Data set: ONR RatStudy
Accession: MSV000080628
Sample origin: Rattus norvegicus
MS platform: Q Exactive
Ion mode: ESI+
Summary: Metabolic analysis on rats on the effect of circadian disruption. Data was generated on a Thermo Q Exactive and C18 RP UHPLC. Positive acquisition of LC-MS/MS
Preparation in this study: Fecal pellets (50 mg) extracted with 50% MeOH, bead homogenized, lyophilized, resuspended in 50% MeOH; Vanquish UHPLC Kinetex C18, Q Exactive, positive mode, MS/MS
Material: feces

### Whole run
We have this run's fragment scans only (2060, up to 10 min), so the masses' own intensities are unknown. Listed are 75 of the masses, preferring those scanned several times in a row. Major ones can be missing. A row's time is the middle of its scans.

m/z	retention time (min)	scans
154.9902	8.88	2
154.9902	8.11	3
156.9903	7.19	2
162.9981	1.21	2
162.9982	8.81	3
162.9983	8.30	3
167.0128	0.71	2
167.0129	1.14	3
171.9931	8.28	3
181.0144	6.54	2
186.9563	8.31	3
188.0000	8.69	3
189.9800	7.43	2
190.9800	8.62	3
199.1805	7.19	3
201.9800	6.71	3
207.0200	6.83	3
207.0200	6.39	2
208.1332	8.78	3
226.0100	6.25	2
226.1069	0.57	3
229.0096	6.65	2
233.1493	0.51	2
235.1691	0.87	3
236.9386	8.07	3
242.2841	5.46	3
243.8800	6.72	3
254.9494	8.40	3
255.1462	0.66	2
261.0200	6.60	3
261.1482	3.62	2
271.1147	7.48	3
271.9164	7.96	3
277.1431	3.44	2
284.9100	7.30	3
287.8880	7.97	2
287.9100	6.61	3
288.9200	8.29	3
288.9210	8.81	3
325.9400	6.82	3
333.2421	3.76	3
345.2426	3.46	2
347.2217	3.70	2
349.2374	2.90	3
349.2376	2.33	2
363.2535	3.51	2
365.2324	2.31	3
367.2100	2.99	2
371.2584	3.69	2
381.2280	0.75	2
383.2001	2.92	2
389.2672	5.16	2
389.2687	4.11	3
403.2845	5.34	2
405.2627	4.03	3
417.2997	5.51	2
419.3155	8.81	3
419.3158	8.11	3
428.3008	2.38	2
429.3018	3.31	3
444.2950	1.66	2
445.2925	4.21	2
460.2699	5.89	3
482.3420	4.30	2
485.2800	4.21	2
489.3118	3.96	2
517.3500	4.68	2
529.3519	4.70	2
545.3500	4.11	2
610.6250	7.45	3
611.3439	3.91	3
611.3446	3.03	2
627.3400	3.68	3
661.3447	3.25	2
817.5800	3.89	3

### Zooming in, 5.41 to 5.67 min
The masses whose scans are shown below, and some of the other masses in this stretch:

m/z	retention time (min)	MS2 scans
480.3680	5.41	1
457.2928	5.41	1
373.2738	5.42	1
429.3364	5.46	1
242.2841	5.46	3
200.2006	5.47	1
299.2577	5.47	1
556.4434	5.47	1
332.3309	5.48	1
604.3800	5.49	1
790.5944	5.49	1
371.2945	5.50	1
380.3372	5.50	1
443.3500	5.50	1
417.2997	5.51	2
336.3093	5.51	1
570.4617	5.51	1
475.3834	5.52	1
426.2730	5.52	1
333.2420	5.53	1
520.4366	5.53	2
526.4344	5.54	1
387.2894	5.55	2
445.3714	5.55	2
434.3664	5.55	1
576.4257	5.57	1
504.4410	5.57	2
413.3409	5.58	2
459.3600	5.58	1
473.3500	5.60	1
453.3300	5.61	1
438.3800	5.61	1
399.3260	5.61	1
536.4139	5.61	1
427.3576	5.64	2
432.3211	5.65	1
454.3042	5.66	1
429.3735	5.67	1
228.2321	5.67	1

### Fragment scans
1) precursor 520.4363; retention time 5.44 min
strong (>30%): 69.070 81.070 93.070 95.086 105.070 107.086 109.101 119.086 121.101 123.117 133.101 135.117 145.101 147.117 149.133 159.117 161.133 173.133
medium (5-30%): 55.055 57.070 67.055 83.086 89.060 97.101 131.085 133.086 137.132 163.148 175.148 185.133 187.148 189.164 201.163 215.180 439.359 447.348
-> Ion formula probably C32H58NO4+. A better scan would help confirm this.
Assigned peaks:
  447.348 C28H47O4+ loss of C4H11N
  439.359 C30H47O2+
  215.180 C16H23+
  201.163 C15H21+
  189.164 C14H21+
  187.148 C14H19+
  185.133 C14H17+
  175.148 C13H19+
  173.133 C13H17+
  163.148 C12H19+
  161.133 C12H17+
  159.117 C12H15+
  149.133 C11H17+
  147.117 C11H15+
  145.101 C11H13+
  137.132 C10H17+
  135.117 C10H15+
  133.101 C10H13+
  131.085 C10H11+
  123.117 C9H15+
  119.086 C9H11+
  109.101 C8H13+
  107.086 C8H11+
  105.070 C8H9+
  97.101 C7H13+
  95.086 C7H11+
  93.070 C7H9+
  83.086 C6H11+
  81.070 C6H9+
  69.070 C5H9+
  67.055 C5H7+
  57.070 C4H9+
  55.055 C4H7+

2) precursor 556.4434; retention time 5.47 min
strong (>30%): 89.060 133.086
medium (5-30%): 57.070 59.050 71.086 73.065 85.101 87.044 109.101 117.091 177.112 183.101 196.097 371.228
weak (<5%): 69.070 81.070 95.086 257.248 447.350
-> [M+NH4]+ of C28H58O9; probably Octaethylene glycol monododecyl ether, CCCCCCCCCCCCOCCOCCOCCOCCOCCOCCOCCOCCO or a near isomer. Class: Organooxygen compounds.
Assigned peaks:
  371.228 C16H35O9+ loss of C12H27N
  257.248 C16H33O2+
  196.097 C10H14NO3+
  183.101 C10H15O3+
  177.112 C8H17O4+
  133.086 C6H13O3+
  117.091 C6H13O2+
  109.101 C8H13+
  95.086 C7H11+
  89.060 C4H9O2+
  87.044 C4H7O2+
  85.101 C6H13+
  81.070 C6H9+
  73.065 C4H9O+
  71.086 C5H11+
  69.070 C5H9+
  59.050 C3H7O+
  57.070 C4H9+

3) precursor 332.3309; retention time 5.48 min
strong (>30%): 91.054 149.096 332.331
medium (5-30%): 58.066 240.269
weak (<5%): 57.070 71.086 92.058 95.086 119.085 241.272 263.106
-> [M]+ of C23H42N; probably Benzyl-dimethyl-tetradecylammonium, CCCCCCCCCCCCCC[N+](C)(C)Cc1ccccc1 or a near isomer. Class: Benzene and substituted derivatives.
Assigned peaks:
  332.331 precursor
  240.269 C16H34N+ loss of C7H8
  119.085 C9H11+
  95.086 C7H11+
  91.054 C7H7+
  71.086 C5H11+
  58.066 C3H8N+
  57.070 C4H9+

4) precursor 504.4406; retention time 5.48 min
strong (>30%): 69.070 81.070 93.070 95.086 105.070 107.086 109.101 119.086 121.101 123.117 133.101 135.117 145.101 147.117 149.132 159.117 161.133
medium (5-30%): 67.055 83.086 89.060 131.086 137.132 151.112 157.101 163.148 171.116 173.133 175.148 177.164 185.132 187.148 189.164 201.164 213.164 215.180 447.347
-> C32H58NO3+; most likely C32H54O3 as [M+NH4]+. No structure assigned.
Assigned peaks:
  215.180 C16H23+
  213.164 C16H21+
  201.164 C15H21+
  189.164 C14H21+
  187.148 C14H19+
  185.132 C14H17+
  177.164 C13H21+
  175.148 C13H19+
  173.133 C13H17+
  171.116 C13H15+
  163.148 C12H19+
  161.133 C12H17+
  159.117 C12H15+
  157.101 C12H13+
  151.112 C10H15O+
  149.132 C11H17+
  147.117 C11H15+
  145.101 C11H13+
  137.132 C10H17+
  135.117 C10H15+
  133.101 C10H13+
  131.086 C10H11+
  123.117 C9H15+
  119.086 C9H11+
  109.101 C8H13+
  107.086 C8H11+
  105.070 C8H9+
  95.086 C7H11+
  93.070 C7H9+
  83.086 C6H11+
  81.070 C6H9+
  69.070 C5H9+
  67.055 C5H7+

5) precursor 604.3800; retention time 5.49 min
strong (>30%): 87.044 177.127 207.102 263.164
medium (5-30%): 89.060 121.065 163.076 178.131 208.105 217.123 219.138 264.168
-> Likely Cc1cc(CCC(=O)OCCOCCOCCOC(=O)CCc2cc(C)c(O)c(C(C)(C)C)c2)cc(C(C)(C)C)c1O (C34H50O8, [M+NH4]+).
Assigned peaks:
  263.164 C16H23O3+ (*CCOC(=O)CCc1cc(C)c(O)c(C(C)(C)C)c1)
  219.138 C14H19O2+ (*C(=O)CCc1cc(C)c(O)c(C(C)(C)C)c1)
  217.123 C14H17O2+
  207.102 C12H15O3+
  177.127 C12H17O+ (*Cc1cc(C)c(O)c(C(C)(C)C)c1)
  163.076 C10H11O2+
  121.065 C8H9O+
  87.044 C4H7O2+
Possible structures for C34H50O8 [M+NH4]+ (probability):
  Cc1cc(CCC(=O)OCCOCCOCCOC(=O)CCc2cc(C)c(O)c(C(C)(C)C)c2)cc(C(C)(C)C)c1O, p=0.85
  something else, p=0.15

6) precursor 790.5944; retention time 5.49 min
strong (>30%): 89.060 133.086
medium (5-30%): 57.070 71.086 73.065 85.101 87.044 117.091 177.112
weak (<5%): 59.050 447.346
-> C39H84NO14+; most likely C39H80O14 as [M+NH4]+. No structure assigned. Class: Organooxygen compounds.
Assigned peaks:
  177.112 C8H17O4+
  133.086 C6H13O3+
  117.091 C6H13O2+
  89.060 C4H9O2+
  87.044 C4H7O2+
  85.101 C6H13+
  73.065 C4H9O+
  71.086 C5H11+
  59.050 C3H7O+
  57.070 C4H9+
Possible structures for C39H80O14 [M+NH4]+ (probability):
  CCCCCCCCCCCCCOCCOCCOCCOCCOCCOCCOCCOCCOCCOCCOCCOCCOCCO, p=0.26
  CC(C)CCCCCCCCCCOCCOCCOCCOCCOCCOCCOCCOCCOCCOCCOCCOCCOCCO, p=0.05
  something else, p=0.69

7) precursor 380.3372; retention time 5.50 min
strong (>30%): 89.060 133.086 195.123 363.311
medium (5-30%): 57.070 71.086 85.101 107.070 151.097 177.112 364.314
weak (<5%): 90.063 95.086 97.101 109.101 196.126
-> [M+NH4]+ of C20H42O5; probably 3,6,9,12-Tetraoxatetracosan-1-ol, CCCCCCCCCCCCOCCOCCOCCOCCO or a near isomer. Class: Organooxygen compounds.
Assigned peaks:
  363.311 C20H43O5+ loss of NH3
  195.123 C8H19O5+ loss of C12H27N
  151.097 C6H15O4+
  109.101 C8H13+
  107.070 C4H11O3+
  97.101 C7H13+
  95.086 C7H11+
  85.101 C6H13+
  71.086 C5H11+
  57.070 C4H9+

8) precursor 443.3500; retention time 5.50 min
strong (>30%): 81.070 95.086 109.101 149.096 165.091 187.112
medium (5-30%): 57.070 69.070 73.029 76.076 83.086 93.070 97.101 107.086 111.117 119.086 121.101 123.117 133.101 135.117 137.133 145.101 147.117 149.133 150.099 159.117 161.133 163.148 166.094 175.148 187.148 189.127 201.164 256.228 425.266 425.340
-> Ion formula probably C29H47O3+. A better scan would help confirm this.
Assigned peaks:
  425.340 C29H45O2+ loss of H2O
  201.164 C15H21+
  189.127 C13H17O+
  187.148 C14H19+
  187.112 C13H15O+
  175.148 C13H19+
  165.091 C10H13O2+
  163.148 C12H19+
  161.133 C12H17+
  159.117 C12H15+
  149.133 C11H17+
  149.096 C10H13O+
  147.117 C11H15+
  145.101 C11H13+
  137.133 C10H17+
  135.117 C10H15+
  133.101 C10H13+
  123.117 C9H15+
  119.086 C9H11+
  111.117 C8H15+
  109.101 C8H13+
  107.086 C8H11+
  97.101 C7H13+
  95.086 C7H11+
  93.070 C7H9+
  83.086 C6H11+
  81.070 C6H9+
  73.029 C3H5O2+
  69.070 C5H9+
  57.070 C4H9+

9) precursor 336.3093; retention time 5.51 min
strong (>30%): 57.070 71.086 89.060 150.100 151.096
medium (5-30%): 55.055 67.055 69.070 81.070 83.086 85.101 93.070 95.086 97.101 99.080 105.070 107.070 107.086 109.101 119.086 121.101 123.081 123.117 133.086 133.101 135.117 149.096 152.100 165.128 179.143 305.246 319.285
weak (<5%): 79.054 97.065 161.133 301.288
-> [M+NH4]+ of C18H38O4; probably Triethylene Glycol Monododecyl Ether, CCCCCCCCCCCCOCCOCCOCCO or a near isomer. Class: Organooxygen compounds.
Assigned peaks:
  319.285 C18H39O4+ loss of NH3
  179.143 C12H19O+
  165.128 C11H17O+
  161.133 C12H17+
  151.096 C6H15O4+ loss of C12H27N
  135.117 C10H15+
  133.101 C10H13+
  123.117 C9H15+
  123.081 C8H11O+
  119.086 C9H11+
  109.101 C8H13+
  107.086 C8H11+
  107.070 C4H11O3+
  105.070 C8H9+
  99.080 C6H11O+
  97.101 C7H13+
  97.065 C6H9O+
  95.086 C7H11+
  93.070 C7H9+
  85.101 C6H13+
  83.086 C6H11+
  81.070 C6H9+
  79.054 C6H7+
  71.086 C5H11+
  69.070 C5H9+
  67.055 C5H7+
  57.070 C4H9+
  55.055 C4H7+

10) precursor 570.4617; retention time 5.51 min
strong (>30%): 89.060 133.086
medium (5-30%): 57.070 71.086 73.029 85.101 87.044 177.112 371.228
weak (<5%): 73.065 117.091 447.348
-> Tentatively CCCCCCCCCCCCCOCCOCCOCCOCCOCCOCCOCCOCCO or a related isomer (C29H60O9, [M+NH4]+). Class: Organooxygen compounds.
Assigned peaks:
  371.228 C16H35O9+ loss of C13H29N
  177.112 C8H17O4+
  133.086 C6H13O3+
  117.091 C6H13O2+
  89.060 C4H9O2+
  87.044 C4H7O2+
  85.101 C6H13+
  73.065 C4H9O+
  73.029 C3H5O2+
  71.086 C5H11+
  57.070 C4H9+

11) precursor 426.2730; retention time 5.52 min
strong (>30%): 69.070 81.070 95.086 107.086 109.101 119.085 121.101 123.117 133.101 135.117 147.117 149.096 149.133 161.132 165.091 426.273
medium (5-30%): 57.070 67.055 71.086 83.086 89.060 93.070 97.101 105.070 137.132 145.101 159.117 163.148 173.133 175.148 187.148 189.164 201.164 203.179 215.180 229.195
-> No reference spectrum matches. No confident formula. Fragments with one fitting formula: 173.133 C13H17+, 163.148 C12H19+, 161.132 C12H17+, 159.117 C12H15+, 149.133 C11H17+, 147.117 C11H15+, 145.101 C11H13+, 137.132 C10H17+, 135.117 C10H15+, 133.101 C10H13+, 123.117 C9H15+, 119.085 C9H11+, 109.101 C8H13+, 107.086 C8H11+, 105.070 C8H9+, 97.101 C7H13+, 95.086 C7H11+, 93.070 C7H9+, 89.060 C4H9O2+, 83.086 C6H11+, 81.070 C6H9+, 71.086 C5H11+, 69.070 C5H9+, 67.055 C5H7+, 57.070 C4H9+.

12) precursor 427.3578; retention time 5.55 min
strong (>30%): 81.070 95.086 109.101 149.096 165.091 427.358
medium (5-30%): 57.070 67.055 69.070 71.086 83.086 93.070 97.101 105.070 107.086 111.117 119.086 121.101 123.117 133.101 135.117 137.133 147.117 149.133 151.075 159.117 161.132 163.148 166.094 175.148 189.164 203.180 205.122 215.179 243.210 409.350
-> The ion is C29H47O2+.
Assigned peaks:
  427.358 precursor
  243.210 C18H27+ loss of C11H20O2
  215.179 C16H23+
  205.122 C13H17O2+
  203.180 C15H23+
  189.164 C14H21+
  175.148 C13H19+
  165.091 C10H13O2+
  163.148 C12H19+
  161.132 C12H17+
  159.117 C12H15+
  151.075 C9H11O2+
  149.133 C11H17+
  149.096 C10H13O+
  147.117 C11H15+
  137.133 C10H17+
  135.117 C10H15+
  133.101 C10H13+
  123.117 C9H15+
  119.086 C9H11+
  111.117 C8H15+
  109.101 C8H13+
  107.086 C8H11+
  105.070 C8H9+
  97.101 C7H13+
  95.086 C7H11+
  93.070 C7H9+
  83.086 C6H11+
  81.070 C6H9+
  71.086 C5H11+
  69.070 C5H9+
  67.055 C5H7+
  57.070 C4H9+

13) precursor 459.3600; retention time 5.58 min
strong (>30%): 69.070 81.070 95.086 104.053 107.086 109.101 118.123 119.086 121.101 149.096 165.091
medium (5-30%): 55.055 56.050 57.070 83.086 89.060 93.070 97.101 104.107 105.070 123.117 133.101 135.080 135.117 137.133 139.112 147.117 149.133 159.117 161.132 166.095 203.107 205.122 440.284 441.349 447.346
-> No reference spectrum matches. Formula candidates: C28H47N2O3+ 0.67. If right, neutral C28H46N2O3, [M+H]+. Assuming C28H47N2O3+: fragment formulas: 441.349 C28H45N2O2+, 205.122 C13H17O2+, 203.107 C13H15O2+, 165.091 C10H13O2+, 161.132 C12H17+, 159.117 C12H15+, 149.133 C11H17+, 149.096 C10H13O+, 147.117 C11H15+, 139.112 C9H15O+, 137.133 C10H17+, 135.117 C10H15+, 135.080 C9H11O+, 133.101 C10H13+, 123.117 C9H15+, 119.086 C9H11+, 118.123 C6H16NO+, 109.101 C8H13+, 107.086 C8H11+, 105.070 C8H9+, 104.107 C5H14NO+, 97.101 C7H13+, 95.086 C7H11+, 93.070 C7H9+, 83.086 C6H11+, 81.070 C6H9+, 69.070 C5H9+, 57.070 C4H9+, 56.050 C3H6N+, 55.055 C4H7+. Losses from the precursor: H2O to 441.349.

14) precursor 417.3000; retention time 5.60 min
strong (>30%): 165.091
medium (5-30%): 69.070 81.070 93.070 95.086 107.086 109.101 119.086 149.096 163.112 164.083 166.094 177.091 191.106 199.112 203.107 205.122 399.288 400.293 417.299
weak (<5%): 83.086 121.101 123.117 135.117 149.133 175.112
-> The ion is C26H41O4+. Class: Prenol lipids.
Assigned peaks:
  417.299 precursor
  399.288 C26H39O3+ loss of H2O
  205.122 C13H17O2+
  203.107 C13H15O2+
  199.112 C14H15O+
  191.106 C12H15O2+
  177.091 C11H13O2+
  175.112 C12H15O+
  165.091 C10H13O2+
  163.112 C11H15O+
  149.133 C11H17+
  149.096 C10H13O+
  135.117 C10H15+
  123.117 C9H15+
  119.086 C9H11+
  109.101 C8H13+
  107.086 C8H11+
  95.086 C7H11+
  93.070 C7H9+
  83.086 C6H11+
  81.070 C6H9+
  69.070 C5H9+

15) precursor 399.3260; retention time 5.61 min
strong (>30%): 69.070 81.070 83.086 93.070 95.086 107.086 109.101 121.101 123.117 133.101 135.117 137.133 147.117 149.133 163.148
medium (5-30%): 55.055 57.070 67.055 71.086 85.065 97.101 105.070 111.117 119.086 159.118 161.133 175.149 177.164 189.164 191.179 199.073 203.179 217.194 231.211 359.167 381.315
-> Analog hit: 24(S)-hydroxycholesterol | CC(C)C(O)CCC(C)C1CCC2C3CC=C4CC(O)CCC4(C)C3CCC12C | [M+H-H2O]+ | delta +13.9793 | +O -H2. (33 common, 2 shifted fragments) That gives C27H43O2+. Probably CH2 oxidized to a carbonyl; the site is not known. The formula is firmer than the structure.
Assigned peaks:
  381.315 C27H41O+ loss of H2O
  231.211 C17H27+ loss of C10H16O2
  217.194 C16H25+ loss of C11H18O2
  203.179 C15H23+ loss of C12H20O2
  191.179 C14H23+
  189.164 C14H21+
  177.164 C13H21+
  175.149 C13H19+
  163.148 C12H19+
  161.133 C12H17+
  159.118 C12H15+
  149.133 C11H17+
  147.117 C11H15+
  137.133 C10H17+
  135.117 C10H15+
  133.101 C10H13+
  123.117 C9H15+
  119.086 C9H11+
  111.117 C8H15+
  109.101 C8H13+
  107.086 C8H11+
  105.070 C8H9+
  97.101 C7H13+
  95.086 C7H11+
  93.070 C7H9+
  83.086 C6H11+
  81.070 C6H9+
  69.070 C5H9+
  67.055 C5H7+
  57.070 C4H9+
  55.055 C4H7+

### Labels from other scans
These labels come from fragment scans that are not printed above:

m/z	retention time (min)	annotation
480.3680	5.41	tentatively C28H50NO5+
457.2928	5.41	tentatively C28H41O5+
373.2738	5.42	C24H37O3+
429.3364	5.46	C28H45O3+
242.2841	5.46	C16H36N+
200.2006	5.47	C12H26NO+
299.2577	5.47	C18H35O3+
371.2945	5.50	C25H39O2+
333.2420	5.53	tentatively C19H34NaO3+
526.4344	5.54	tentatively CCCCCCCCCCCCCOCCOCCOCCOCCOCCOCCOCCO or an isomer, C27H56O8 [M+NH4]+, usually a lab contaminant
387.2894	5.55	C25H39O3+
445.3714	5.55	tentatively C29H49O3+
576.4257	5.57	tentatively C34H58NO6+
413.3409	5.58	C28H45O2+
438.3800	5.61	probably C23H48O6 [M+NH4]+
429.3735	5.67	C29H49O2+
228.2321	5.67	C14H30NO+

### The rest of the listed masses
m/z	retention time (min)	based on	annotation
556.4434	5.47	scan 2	likely Octaethylene glycol monododecyl ether or an isomer, C28H58O9 [M+NH4]+, usually a lab contaminant
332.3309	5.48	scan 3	likely Benzyl-dimethyl-tetradecylammonium or an isomer, C23H42N [M]+, usually a lab contaminant
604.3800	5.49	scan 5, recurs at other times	likely Cc1cc(CCC(=O)OCCOCCOCCOC(=O)CCc2cc(C)c(O)c(C(C)(C)C)c2)cc(C(C)(C)C)c1O, C34H50O8 [M+NH4]+, usually a lab contaminant (perhaps background, or a peak's tail)
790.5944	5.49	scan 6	probably C39H80O14 [M+NH4]+
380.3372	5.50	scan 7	likely 3,6,9,12-Tetraoxatetracosan-1-ol or an isomer, C20H42O5 [M+NH4]+, usually a lab contaminant
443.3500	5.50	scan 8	tentatively C29H47O3+
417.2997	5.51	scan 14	C26H41O4+
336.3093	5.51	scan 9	likely Triethylene Glycol Monododecyl Ether or an isomer, C18H38O4 [M+NH4]+, usually a lab contaminant
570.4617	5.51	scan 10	tentatively CCCCCCCCCCCCCOCCOCCOCCOCCOCCOCCOCCOCCO or an isomer, C29H60O9 [M+NH4]+, usually a lab contaminant
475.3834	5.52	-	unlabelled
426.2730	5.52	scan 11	unlabelled
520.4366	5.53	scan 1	tentatively C32H58NO4+
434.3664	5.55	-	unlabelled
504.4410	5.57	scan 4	probably C32H54O3 [M+NH4]+
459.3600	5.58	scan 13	unlabelled
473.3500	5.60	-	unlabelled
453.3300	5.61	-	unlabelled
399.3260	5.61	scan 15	C27H43O2+
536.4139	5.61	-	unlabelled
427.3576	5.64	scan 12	C29H47O2+
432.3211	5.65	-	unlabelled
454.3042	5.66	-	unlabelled